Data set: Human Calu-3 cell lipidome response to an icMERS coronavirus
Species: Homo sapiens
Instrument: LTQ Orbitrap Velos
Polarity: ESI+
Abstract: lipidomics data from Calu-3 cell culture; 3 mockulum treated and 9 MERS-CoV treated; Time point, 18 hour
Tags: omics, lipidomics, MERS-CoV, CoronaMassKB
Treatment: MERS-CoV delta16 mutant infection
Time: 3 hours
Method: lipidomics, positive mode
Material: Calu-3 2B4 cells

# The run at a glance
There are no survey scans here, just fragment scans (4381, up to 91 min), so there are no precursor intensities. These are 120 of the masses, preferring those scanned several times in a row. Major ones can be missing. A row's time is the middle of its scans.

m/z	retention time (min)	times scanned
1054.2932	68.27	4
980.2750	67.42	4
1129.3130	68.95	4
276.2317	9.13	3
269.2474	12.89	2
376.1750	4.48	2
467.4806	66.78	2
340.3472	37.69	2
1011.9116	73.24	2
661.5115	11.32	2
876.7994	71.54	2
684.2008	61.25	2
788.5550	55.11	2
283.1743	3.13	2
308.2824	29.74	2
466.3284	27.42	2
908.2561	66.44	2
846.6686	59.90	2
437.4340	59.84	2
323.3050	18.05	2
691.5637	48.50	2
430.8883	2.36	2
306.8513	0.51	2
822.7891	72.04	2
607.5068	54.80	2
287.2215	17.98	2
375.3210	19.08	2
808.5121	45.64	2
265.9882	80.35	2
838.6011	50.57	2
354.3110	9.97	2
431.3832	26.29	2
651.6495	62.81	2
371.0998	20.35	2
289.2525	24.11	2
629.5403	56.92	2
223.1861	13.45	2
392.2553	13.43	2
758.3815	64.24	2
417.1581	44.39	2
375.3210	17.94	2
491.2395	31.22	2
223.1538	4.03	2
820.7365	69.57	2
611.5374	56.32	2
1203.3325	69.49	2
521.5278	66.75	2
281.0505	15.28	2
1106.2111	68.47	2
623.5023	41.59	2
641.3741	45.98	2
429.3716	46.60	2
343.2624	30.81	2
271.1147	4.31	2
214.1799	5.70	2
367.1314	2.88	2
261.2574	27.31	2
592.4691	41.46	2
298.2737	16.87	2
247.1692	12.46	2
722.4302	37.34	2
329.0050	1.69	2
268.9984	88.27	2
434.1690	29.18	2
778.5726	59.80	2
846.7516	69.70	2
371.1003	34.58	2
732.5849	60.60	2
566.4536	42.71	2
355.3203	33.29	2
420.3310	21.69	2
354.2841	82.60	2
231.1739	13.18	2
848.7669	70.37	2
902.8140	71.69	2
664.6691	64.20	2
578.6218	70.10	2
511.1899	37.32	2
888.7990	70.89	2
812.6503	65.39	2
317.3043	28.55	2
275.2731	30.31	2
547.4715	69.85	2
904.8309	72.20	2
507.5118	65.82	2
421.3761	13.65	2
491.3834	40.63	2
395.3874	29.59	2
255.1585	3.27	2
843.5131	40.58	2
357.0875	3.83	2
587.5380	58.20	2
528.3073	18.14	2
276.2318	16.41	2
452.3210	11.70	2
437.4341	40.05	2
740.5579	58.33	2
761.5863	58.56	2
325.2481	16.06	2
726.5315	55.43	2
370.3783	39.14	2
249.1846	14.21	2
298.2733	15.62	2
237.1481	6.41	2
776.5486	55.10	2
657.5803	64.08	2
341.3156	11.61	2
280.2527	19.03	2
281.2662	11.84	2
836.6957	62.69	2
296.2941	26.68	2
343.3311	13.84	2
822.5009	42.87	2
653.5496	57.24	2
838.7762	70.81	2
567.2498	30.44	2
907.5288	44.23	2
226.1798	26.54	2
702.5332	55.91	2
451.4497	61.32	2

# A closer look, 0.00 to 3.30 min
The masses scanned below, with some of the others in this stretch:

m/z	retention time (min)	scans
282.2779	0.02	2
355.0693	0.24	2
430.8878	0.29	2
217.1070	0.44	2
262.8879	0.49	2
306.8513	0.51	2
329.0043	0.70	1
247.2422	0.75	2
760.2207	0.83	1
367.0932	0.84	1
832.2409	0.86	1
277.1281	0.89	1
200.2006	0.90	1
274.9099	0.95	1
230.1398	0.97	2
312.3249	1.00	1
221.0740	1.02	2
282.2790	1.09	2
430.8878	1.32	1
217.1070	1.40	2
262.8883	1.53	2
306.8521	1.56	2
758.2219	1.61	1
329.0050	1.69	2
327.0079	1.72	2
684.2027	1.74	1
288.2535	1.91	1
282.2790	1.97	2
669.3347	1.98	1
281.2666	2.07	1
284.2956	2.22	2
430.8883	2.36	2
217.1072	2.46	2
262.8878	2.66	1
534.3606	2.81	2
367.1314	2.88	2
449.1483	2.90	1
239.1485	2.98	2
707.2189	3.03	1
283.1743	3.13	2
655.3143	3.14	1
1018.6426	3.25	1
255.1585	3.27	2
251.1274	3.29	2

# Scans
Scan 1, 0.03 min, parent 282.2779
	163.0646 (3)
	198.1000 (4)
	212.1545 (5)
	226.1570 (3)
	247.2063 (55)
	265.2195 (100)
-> Ion formula C18H36NO+; adduct and structure open. A better scan would help confirm this. Much of the strong signal is not assigned to this ion.

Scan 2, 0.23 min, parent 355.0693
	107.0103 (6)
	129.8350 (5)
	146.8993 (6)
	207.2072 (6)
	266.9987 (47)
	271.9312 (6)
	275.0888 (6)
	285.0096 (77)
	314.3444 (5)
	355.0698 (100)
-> Reads as siloxane background ion. A better scan would help confirm this.

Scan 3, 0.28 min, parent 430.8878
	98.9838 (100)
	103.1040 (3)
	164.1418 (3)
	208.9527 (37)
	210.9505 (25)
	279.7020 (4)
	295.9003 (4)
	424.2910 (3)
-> Reads as inorganic or metal-containing ion.

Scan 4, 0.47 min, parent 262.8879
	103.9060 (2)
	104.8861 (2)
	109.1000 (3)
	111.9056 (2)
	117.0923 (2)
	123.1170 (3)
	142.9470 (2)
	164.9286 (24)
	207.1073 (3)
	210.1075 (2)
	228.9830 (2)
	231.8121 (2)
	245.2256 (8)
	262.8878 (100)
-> Reads as inorganic or metal-containing ion.

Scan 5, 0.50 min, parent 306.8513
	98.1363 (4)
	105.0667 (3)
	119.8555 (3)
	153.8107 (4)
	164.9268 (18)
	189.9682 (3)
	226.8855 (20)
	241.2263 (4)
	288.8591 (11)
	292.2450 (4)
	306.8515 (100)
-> Reads as inorganic or metal-containing ion. A better scan would help confirm this.

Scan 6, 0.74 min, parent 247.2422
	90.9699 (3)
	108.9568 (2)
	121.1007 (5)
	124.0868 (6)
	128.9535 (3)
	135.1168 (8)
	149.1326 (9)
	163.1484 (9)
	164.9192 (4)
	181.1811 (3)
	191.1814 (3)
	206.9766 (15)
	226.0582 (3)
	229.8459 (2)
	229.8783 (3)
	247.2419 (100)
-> Ion formula probably C18H31+. This ion alone may not settle the call.

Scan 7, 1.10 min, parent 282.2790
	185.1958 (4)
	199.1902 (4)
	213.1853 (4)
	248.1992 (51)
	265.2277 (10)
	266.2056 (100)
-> Ion formula probably C18H36NO+. Much of the strong signal is not assigned to this ion.

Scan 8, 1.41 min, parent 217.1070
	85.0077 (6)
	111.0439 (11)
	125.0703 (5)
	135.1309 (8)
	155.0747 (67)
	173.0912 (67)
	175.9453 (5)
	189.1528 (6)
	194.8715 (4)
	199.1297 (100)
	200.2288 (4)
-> By mass alone: 111.0439 C6H7O2+.

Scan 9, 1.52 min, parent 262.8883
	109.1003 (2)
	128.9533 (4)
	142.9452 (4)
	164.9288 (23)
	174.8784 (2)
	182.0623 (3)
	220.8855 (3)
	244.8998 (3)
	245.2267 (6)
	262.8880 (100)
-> Reads as inorganic or metal-containing ion.

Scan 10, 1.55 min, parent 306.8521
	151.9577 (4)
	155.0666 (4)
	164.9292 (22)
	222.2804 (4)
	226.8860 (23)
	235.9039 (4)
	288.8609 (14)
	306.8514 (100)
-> Reads as inorganic or metal-containing ion. A better scan would help confirm this.

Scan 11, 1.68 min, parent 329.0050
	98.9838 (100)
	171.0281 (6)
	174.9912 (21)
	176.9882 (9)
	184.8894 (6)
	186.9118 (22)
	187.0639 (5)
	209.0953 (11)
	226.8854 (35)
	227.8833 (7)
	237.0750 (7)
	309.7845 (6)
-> Reads as inorganic or metal-containing ion.

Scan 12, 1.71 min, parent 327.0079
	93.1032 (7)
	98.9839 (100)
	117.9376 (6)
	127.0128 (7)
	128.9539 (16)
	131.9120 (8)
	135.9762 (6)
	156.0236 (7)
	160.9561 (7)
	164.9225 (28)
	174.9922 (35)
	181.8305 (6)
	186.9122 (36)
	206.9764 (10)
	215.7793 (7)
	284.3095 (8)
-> Ion formula probably C9H19Cl3O4P+.

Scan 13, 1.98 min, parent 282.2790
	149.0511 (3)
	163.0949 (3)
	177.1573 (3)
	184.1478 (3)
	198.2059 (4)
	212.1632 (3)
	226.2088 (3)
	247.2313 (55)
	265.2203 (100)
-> Ion formula probably C18H36NO+. Much of the strong signal is not assigned to this ion.

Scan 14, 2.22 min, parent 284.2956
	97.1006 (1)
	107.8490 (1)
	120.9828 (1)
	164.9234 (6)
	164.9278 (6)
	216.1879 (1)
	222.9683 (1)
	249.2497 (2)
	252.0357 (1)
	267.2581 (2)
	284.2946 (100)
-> Ion formula probably C18H38NO+.

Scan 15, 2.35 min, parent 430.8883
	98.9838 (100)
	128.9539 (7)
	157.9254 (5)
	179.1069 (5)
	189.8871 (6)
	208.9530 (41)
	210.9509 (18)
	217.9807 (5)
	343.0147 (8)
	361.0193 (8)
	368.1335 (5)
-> Reads as inorganic or metal-containing ion.

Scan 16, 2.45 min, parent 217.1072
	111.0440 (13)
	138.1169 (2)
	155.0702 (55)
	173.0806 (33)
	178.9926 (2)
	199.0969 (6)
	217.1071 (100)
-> Neutral losses: H2O to 199.0969. Candidate ion formulas, none certain: C10H17O5+, score 0.87. Top candidate: [M+H]+ of C10H16O5. Assuming C10H17O5+: fragment formulas: 199.0969 C10H15O4+, 173.0806 C8H13O4+, 155.0702 C8H11O3+, 111.0440 C6H7O2+.

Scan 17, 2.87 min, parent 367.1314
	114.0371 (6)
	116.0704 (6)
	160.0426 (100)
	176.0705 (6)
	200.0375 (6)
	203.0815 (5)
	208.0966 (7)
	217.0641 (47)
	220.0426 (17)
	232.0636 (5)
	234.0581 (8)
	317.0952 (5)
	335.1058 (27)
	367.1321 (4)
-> Likely COC(=O)C(NC(=O)Cc1ccccc1)C1NC(C(=O)O)C(C)(C)S1 (C17H22N2O5S, [M+H]+). Likely class: Carboxylic acids and derivatives.
Candidates for C17H22N2O5S [M+H]+, with the chance of each:
  COC(=O)C(NC(=O)Cc1ccccc1)C1NC(C(=O)O)C(C)(C)S1, p=72%
  not listed, p=28%
Annotated peaks:
  114.0371 C5H8NS+
  116.0704 C5H10NO2+
  160.0426 C6H10NO2S+ (*C1NC(C(=O)O)C(C)(C)S1)
  176.0705 C10H10NO2+
  200.0375 C8H10NO3S+
  203.0815 C11H11N2O2+
  208.0966 C11H14NO3+ (*C(NC(=O)Cc1ccccc1)C(=O)OC)
  220.0426 C11H10NO2S+
  232.0636 C9H14NO4S+ (*C(C(=O)OC)C1NC(C(=O)O)C(C)(C)S1)
  234.0581 C12H12NO2S+
  317.0952 C16H17N2O3S+
  335.1058 C16H19N2O4S+
  367.1321 precursor

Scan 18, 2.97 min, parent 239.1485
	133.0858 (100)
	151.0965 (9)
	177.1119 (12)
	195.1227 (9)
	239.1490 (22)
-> [M+H]+ of C10H22O6; best candidate, uncertain: pentaethylene glycol, OCCOCCOCCOCCOCCO. Likely class: Organooxygen compounds.
Candidates for C10H22O6 [M+H]+, with the chance of each:
  pentaethylene glycol, OCCOCCOCCOCCOCCO, p=68%
  not listed, p=32%
Annotated peaks:
  133.0858 C6H13O3+
  151.0965 C6H15O4+
  177.1119 C8H17O4+
  195.1227 C8H19O5+
  239.1490 precursor

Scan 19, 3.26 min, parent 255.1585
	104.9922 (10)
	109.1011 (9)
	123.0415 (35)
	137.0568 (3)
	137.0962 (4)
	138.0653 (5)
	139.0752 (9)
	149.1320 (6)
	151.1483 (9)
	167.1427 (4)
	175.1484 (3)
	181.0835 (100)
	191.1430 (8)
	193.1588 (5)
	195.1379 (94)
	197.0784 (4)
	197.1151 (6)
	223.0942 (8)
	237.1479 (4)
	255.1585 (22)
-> C14H23O4+; most likely C14H22O4 as [M+H]+. No structure assigned.

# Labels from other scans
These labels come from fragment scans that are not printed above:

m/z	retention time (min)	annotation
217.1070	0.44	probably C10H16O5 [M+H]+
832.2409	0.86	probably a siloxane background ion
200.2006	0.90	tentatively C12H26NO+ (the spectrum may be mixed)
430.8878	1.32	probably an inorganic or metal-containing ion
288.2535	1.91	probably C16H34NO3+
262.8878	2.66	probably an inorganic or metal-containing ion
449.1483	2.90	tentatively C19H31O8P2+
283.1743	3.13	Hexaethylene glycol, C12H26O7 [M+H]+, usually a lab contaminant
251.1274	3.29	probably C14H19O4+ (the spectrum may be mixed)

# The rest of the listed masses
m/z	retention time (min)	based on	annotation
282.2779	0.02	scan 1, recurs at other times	probably C18H36NO+ (the spectrum may be mixed) (perhaps background, or a peak's tail)
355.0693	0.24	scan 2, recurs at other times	probably a siloxane background ion (perhaps background, or a peak's tail)
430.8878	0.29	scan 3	probably an inorganic or metal-containing ion
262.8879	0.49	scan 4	probably an inorganic or metal-containing ion
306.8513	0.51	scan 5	probably an inorganic or metal-containing ion
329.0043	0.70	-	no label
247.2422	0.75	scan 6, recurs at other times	tentatively C18H31+ (perhaps background, or a peak's tail)
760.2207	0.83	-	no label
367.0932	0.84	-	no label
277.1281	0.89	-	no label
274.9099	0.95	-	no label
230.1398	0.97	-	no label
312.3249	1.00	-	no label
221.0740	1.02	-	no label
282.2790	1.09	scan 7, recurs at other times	tentatively C18H36NO+ (the spectrum may be mixed) (perhaps background, or a peak's tail)
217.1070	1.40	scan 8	no label
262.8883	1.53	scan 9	probably an inorganic or metal-containing ion
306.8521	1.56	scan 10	probably an inorganic or metal-containing ion
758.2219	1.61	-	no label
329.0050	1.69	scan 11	probably an inorganic or metal-containing ion
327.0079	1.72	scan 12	tentatively C9H19Cl3O4P+
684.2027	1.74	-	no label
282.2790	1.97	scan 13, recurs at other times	tentatively C18H36NO+ (the spectrum may be mixed) (perhaps background, or a peak's tail)
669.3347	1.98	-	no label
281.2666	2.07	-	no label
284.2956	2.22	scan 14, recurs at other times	tentatively C18H38NO+ (perhaps background, or a peak's tail)
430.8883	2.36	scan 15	probably an inorganic or metal-containing ion
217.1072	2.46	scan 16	no label
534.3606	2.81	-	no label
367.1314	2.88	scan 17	likely COC(=O)C(NC(=O)Cc1ccccc1)C1NC(C(=O)O)C(C)(C)S1, C17H22N2O5S [M+H]+
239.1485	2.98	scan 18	tentatively pentaethylene glycol, C10H22O6 [M+H]+, usually a lab contaminant
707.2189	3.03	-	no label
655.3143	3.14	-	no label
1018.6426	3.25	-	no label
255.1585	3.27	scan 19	probably C14H22O4 [M+H]+